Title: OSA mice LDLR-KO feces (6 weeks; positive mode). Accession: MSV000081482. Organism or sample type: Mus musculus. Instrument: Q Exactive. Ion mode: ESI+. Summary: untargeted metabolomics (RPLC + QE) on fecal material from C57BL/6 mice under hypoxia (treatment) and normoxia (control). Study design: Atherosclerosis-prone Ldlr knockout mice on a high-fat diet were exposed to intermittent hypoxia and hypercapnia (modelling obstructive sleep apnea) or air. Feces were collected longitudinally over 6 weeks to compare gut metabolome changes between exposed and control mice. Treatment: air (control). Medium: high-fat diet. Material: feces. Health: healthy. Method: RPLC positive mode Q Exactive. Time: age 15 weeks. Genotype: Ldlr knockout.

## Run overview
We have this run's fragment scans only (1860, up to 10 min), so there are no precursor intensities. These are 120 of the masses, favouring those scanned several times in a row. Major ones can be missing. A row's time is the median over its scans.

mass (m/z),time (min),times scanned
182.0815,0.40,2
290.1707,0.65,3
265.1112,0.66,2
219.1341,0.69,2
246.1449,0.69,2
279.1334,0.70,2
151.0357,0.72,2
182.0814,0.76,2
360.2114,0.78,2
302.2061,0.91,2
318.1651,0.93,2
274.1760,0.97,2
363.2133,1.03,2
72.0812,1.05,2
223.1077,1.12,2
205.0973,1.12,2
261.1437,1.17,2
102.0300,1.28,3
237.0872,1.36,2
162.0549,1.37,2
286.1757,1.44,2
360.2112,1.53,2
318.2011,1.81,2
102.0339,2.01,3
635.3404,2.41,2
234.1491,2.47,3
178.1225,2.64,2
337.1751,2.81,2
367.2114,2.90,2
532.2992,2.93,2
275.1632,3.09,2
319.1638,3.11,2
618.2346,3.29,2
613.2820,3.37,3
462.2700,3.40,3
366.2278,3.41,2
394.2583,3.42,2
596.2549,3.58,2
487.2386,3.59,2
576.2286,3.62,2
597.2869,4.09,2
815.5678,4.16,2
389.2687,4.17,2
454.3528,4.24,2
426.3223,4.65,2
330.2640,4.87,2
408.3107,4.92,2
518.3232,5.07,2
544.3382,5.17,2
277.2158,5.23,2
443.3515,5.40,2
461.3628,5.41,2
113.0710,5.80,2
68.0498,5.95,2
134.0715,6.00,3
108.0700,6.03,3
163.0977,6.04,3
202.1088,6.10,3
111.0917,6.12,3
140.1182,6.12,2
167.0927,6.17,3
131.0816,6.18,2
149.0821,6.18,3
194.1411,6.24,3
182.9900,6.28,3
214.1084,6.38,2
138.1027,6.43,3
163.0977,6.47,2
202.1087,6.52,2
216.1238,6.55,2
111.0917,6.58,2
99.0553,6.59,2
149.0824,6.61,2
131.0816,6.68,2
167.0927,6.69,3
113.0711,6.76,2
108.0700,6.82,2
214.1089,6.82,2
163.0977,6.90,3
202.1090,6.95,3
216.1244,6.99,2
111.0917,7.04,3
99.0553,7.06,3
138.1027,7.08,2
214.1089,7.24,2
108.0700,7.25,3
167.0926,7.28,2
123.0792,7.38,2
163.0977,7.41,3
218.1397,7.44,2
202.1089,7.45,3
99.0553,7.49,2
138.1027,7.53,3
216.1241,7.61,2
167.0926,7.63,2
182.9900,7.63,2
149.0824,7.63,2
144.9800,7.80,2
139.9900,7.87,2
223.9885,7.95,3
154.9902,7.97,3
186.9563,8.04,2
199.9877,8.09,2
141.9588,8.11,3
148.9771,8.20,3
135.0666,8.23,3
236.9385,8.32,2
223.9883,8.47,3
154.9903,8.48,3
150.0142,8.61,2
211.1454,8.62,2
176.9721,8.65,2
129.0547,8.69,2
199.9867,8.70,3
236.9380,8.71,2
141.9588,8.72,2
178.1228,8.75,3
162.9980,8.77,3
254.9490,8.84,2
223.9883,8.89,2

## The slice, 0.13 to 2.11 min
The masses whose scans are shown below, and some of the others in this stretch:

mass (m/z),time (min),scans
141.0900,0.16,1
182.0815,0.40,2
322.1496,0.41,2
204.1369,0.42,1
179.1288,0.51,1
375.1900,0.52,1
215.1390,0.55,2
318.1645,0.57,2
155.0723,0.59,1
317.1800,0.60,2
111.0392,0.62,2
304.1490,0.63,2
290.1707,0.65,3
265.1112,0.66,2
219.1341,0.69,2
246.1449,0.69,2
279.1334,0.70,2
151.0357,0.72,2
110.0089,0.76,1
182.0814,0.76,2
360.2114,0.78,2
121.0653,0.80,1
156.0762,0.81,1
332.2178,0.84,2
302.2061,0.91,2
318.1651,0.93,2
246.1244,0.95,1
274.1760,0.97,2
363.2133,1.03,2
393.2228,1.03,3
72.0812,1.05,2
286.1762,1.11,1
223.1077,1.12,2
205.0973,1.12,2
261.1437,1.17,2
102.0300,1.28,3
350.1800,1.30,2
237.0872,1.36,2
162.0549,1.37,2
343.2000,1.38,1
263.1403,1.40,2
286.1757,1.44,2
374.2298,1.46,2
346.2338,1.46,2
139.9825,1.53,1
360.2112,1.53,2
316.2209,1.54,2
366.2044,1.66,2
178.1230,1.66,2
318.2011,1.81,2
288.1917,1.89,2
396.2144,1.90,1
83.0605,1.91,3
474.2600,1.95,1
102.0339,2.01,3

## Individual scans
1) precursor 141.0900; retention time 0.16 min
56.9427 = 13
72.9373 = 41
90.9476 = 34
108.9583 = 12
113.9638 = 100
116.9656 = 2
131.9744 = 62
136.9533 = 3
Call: Likely formula C8H12O2 ([M+H]+, ion C8H13O2+). Much of the strong signal is not assigned to this ion.

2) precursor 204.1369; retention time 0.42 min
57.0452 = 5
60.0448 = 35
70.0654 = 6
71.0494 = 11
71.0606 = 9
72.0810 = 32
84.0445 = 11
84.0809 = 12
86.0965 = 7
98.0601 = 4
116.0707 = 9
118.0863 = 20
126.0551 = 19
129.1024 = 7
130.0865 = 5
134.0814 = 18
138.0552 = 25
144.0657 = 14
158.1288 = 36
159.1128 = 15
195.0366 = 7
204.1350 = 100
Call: Fragments with one fitting formula: 86.0965 C5H12N+, 84.0809 C5H10N+, 84.0445 C4H6NO+, 72.0810 C4H10N+, 60.0448 C2H6NO+. Possible markers: 86.0965 (leucine or isoleucine immonium), 84.0809 (lysine or pipecolate immonium), 84.0445 (glutamate or glutamine fragment).

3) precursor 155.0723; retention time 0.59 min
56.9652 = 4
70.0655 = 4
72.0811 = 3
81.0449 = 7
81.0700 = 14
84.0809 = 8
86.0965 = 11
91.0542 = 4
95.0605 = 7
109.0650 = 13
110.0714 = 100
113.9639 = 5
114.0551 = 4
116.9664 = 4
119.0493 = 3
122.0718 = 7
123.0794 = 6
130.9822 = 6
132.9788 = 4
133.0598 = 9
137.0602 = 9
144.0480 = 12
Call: Fragments with one fitting formula: 81.0700 C6H9+.

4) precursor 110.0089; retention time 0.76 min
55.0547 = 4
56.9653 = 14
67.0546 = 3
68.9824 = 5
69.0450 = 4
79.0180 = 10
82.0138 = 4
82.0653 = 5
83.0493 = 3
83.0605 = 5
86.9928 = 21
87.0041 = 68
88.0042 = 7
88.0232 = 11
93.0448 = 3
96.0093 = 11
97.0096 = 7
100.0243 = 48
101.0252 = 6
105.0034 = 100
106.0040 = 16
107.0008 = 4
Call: Likely magnesium adduct ion: MgC3H4NO2+.

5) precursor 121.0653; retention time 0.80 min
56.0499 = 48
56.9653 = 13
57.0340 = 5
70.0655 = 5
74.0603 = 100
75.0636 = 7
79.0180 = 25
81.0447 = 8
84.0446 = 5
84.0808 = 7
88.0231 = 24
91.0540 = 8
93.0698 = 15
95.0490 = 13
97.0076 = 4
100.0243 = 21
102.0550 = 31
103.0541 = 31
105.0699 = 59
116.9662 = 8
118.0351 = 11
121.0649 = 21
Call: Mass differences fit H2O to 103.0541, CO to 93.0698, C3H6 to 79.0180. Fragments: 103.0541 C8H7+, 93.0698 C7H9+, 79.0180 C5H3O+. Composition C8H9O+; not identified further.

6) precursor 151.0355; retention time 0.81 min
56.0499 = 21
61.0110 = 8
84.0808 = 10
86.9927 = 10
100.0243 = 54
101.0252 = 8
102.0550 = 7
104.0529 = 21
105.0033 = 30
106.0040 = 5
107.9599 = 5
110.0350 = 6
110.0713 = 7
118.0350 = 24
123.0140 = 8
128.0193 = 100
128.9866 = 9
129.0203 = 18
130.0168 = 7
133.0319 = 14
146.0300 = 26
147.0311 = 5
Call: Likely magnesium adduct ion: MgC5H7N2O2+.

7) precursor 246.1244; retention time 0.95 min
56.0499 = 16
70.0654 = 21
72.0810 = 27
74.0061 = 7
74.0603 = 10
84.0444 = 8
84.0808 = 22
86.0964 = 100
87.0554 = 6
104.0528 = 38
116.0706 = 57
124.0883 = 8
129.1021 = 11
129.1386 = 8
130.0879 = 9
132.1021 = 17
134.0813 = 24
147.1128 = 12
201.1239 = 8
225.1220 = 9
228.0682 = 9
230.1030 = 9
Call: Fragments with one fitting formula: 116.0706 C5H10NO2+, 86.0964 C5H12N+, 84.0808 C5H10N+, 72.0810 C4H10N+, 70.0654 C4H8N+. Possible markers: 86.0964 (leucine or isoleucine immonium), 84.0808 (lysine or pipecolate immonium), 70.0654 (proline immonium).

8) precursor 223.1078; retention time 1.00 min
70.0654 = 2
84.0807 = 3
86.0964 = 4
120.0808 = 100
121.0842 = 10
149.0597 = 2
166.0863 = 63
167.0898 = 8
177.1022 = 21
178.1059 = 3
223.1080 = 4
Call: Fragment formulas: 166.0863 C9H12NO2+, 120.0808 C8H10N+. Putatively Glycyl-L-phenylalanine (C11H14N2O3, [M+H]+): NCC(=O)NC(Cc1ccccc1)C(=O)O. Compound class: Carboxylic acids and derivatives.

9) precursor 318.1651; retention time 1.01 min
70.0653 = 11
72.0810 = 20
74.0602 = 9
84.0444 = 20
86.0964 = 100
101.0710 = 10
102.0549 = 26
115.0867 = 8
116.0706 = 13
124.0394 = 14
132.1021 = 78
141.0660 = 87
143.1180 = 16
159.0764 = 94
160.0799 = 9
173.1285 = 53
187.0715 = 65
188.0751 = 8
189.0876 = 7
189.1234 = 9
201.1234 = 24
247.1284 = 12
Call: Fragments: 159.0764 C6H11N2O3+, 141.0660 C6H9N2O2+, 132.1021 C6H14NO2+, 86.0964 C5H12N+. Likely formula C13H23N3O6 ([M+H]+, ion C13H24N3O6+).

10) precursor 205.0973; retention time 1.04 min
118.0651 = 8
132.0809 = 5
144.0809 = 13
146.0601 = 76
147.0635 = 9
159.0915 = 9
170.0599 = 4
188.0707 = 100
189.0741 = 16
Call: Fragment formulas: 188.0707 C11H10NO2+, 146.0601 C9H8NO+, 144.0809 C10H10N+. [M+H]+ of Tryptophan (C11H12N2O2); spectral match. NC(Cc1c[nH]c2ccccc12)C(=O)O The isomer O=C(O)CNCc1c[nH]c2ccccc12 fits about as well. Belongs to Organoheterocyclic compounds > Indoles and derivatives.

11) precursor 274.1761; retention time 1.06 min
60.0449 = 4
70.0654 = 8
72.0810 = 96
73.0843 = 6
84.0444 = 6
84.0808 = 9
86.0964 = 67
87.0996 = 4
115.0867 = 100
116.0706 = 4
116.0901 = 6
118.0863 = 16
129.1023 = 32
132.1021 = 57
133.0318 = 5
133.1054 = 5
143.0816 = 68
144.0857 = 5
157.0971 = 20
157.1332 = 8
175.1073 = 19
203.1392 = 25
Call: Fragments: 115.0867 C5H11N2O+, 72.0810 C4H10N+. Likely formula C12H23N3O4 ([M+H]+, ion C12H24N3O4+).

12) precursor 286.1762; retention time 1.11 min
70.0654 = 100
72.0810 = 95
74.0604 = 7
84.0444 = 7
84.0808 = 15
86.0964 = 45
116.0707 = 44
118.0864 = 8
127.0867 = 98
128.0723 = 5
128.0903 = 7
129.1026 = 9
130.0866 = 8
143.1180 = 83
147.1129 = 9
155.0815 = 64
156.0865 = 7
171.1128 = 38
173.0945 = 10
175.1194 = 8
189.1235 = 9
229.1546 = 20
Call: Likely formula C13H23N3O4 ([M+H]+, ion C13H24N3O4+). Class: Carboxylic acids and derivatives.

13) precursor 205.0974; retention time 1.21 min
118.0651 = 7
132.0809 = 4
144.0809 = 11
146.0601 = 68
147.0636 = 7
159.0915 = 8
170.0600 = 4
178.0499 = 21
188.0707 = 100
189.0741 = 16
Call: Assigned ions: 188.0707 C11H10NO2+, 159.0915 C10H11N2+, 146.0601 C9H8NO+, 144.0809 C10H10N+, 132.0809 C9H10N+, 118.0651 C8H8N+. Level 2: Tryptophan | C11H12N2O2 | [M+H]+ | NC(Cc1c[nH]c2ccccc12)C(=O)O Ambiguous: O=C(O)CNCc1c[nH]c2ccccc12 fits too. Belongs to Organoheterocyclic compounds / Indoles and derivatives.

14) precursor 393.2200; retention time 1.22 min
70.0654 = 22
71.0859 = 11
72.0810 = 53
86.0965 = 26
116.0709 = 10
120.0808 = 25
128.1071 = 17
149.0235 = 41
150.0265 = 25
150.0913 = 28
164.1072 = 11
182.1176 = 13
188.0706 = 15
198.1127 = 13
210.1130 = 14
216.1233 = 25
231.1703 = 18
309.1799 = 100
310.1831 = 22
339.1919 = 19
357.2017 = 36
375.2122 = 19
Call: Best ion formula, uncertain: C17H33N2O8+. A better scan would help confirm this.

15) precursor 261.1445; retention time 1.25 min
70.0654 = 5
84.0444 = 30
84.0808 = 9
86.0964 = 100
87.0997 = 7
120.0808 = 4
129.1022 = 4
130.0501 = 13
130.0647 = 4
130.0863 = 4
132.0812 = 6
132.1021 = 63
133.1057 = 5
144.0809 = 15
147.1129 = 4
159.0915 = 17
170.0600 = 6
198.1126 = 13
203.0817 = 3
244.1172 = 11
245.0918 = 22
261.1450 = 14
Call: Assigned ions: 244.1172 C11H18NO5+, 198.1126 C10H16NO3+, 132.1021 C6H14NO2+, 130.0501 C5H8NO3+, 86.0964 C5H12N+, 84.0444 C4H6NO+. Level 3: C11H20N2O5 | [M+H]+ | gamma-Glutamylleucine or isomer | CC(C)CC(NC(=O)CCC(N)C(=O)O)C(=O)O. Compound class: Carboxylic acids and derivatives.

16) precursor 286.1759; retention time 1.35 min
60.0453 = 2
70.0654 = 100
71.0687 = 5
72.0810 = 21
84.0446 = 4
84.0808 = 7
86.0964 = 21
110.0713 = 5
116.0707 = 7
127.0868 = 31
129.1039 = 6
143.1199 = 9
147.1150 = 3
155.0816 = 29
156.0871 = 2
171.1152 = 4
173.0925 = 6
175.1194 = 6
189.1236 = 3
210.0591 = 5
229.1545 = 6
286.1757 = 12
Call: Assigned product ions: 127.0868 C6H11N2O+, 70.0654 C4H8N+. Likely formula C13H23N3O4 ([M+H]+, ion C13H24N3O4+).
Possible structures for C13H23N3O4 [M+H]+ (probability): Gly-Pro-Ile, CCC(C)C(NC(=O)C1CCCN1C(=O)CN)C(=O)O, p=0.16 | Gly-Pro-Leu, CC(C)CC(NC(=O)C1CCCN1C(=O)CN)C(=O)O, p=0.10 | something else, p=0.74

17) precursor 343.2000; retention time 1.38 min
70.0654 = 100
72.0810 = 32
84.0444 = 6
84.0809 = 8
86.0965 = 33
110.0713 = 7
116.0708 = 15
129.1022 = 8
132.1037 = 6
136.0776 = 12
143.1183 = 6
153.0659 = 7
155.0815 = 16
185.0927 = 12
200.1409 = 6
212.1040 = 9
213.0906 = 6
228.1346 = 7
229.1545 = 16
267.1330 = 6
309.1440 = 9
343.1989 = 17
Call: Peaks explained: 229.1545 C11H21N2O3+, 155.0815 C7H11N2O2+, 116.0708 C5H10NO2+, 86.0965 C5H12N+, 72.0810 C4H10N+, 70.0654 C4H8N+. Likely formula C15H26N4O5 ([M+H]+, ion C15H27N4O5+).

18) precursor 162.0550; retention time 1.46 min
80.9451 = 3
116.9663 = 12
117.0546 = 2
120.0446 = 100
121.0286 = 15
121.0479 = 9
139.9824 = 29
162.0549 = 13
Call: Assigned ions: 121.0286 C7H5O2+, 120.0446 C7H6NO+. Composition C9H8NO2+; not identified further. May be an in-source fragment.

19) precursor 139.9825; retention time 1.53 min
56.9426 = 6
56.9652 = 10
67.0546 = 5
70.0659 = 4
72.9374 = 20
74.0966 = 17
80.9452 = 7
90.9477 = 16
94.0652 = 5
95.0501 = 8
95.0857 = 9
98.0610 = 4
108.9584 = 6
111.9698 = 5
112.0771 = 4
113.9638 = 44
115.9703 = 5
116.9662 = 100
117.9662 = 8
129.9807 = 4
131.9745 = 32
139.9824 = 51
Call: Likely inorganic or metal-containing ion.

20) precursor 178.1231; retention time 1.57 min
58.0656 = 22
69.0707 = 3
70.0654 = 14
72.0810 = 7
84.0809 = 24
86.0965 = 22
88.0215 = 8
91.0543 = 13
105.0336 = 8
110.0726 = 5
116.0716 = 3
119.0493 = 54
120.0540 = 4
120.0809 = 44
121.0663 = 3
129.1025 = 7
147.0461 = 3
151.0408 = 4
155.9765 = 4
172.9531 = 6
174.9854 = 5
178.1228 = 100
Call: Fragment formulas: 120.0809 C8H10N+, 119.0493 C8H7O+, 84.0809 C5H10N+, 58.0656 C3H8N+. Composition C11H16NO+; not identified further.
Possible structures for C11H16NO [M]+ (probability): trimethyl(phenacyl)azanium, C[N+](C)(C)CC(=O)c1ccccc1, p=0.39 | something else, p=0.61

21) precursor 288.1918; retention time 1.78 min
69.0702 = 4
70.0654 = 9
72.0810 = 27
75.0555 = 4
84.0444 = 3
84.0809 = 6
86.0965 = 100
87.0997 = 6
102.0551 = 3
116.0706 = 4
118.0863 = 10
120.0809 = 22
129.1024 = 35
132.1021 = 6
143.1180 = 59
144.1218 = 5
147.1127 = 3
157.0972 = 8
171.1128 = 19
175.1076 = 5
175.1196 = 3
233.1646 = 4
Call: Peaks explained: 171.1128 C8H15N2O2+, 143.1180 C7H15N2O+, 129.1024 C6H13N2O+, 120.0809 C8H10N+, 86.0965 C5H12N+, 72.0810 C4H10N+. Likely formula C13H25N3O4 ([M+H]+, ion C13H26N3O4+).
Possible structures for C13H25N3O4 [M+H]+ (probability): Gly-Ile-Val, CCC(C)C(NC(=O)CN)C(=O)NC(C(=O)O)C(C)C, p=0.23 | Gly-Leu-Val, CC(C)CC(NC(=O)CN)C(=O)NC(C(=O)O)C(C)C, p=0.07 | something else, p=0.70

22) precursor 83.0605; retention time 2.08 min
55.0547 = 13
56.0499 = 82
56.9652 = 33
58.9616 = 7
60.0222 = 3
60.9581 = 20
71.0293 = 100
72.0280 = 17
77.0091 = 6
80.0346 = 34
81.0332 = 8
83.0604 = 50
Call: Mass differences fit HCN to 56.0499. Composition C4H7N2+; not identified further. A better scan would help confirm this. Much of the strong signal is not assigned to this ion.

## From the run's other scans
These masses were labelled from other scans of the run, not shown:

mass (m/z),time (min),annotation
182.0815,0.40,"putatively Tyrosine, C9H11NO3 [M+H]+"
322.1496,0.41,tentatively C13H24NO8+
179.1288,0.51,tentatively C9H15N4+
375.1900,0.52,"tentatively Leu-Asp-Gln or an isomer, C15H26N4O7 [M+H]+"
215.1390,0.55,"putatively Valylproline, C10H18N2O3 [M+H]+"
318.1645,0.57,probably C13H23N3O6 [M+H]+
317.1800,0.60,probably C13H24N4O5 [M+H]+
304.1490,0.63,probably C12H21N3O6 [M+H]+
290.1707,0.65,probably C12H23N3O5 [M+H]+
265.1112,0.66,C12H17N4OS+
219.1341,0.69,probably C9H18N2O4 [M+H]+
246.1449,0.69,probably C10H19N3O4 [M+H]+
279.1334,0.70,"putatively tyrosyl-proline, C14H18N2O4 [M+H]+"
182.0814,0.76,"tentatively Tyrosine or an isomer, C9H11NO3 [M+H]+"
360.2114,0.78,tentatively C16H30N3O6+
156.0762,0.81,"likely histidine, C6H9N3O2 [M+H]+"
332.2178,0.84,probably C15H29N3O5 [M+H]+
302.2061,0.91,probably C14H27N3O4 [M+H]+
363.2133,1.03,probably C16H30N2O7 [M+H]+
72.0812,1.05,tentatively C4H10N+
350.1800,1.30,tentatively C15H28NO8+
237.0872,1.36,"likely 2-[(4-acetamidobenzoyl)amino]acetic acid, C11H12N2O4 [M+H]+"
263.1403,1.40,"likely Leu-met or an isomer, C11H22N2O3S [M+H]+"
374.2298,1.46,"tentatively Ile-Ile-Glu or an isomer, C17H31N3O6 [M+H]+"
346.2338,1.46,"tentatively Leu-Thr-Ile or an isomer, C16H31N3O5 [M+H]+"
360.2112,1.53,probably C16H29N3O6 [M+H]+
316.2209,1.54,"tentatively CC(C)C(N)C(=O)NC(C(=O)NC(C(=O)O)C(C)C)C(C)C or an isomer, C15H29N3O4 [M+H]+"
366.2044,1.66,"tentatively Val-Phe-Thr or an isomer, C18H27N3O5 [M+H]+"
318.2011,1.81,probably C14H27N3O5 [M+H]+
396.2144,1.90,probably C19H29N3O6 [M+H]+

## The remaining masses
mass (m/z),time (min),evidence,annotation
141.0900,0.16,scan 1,probably C8H12O2 [M+H]+ (the spectrum may be mixed)
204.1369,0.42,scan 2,not assigned
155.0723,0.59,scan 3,not assigned
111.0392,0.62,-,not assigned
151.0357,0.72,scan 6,probably a magnesium adduct ion
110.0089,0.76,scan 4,probably a magnesium adduct ion
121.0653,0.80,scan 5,probably C8H9O+
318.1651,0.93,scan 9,probably C13H23N3O6 [M+H]+
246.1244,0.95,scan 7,not assigned
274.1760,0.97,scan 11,probably C12H23N3O4 [M+H]+
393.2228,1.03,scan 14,tentatively C17H33N2O8+
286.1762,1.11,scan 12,probably C13H23N3O4 [M+H]+
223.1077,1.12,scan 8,"putatively Glycyl-L-phenylalanine, C11H14N2O3 [M+H]+"
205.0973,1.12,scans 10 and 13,"putatively Tryptophan or an isomer, C11H12N2O2 [M+H]+"
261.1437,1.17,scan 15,"tentatively gamma-Glutamylleucine or an isomer, C11H20N2O5 [M+H]+"
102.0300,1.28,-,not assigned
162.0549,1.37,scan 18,C9H8NO2+
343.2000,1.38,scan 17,probably C15H26N4O5 [M+H]+
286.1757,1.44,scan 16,probably C13H23N3O4 [M+H]+
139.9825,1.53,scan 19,probably an inorganic or metal-containing ion
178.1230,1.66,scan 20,C11H16NO+
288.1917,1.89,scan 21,probably C13H25N3O4 [M+H]+
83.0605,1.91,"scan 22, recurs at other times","probably C4H7N2+ (the spectrum may be mixed) (perhaps background, or a peak's tail)"
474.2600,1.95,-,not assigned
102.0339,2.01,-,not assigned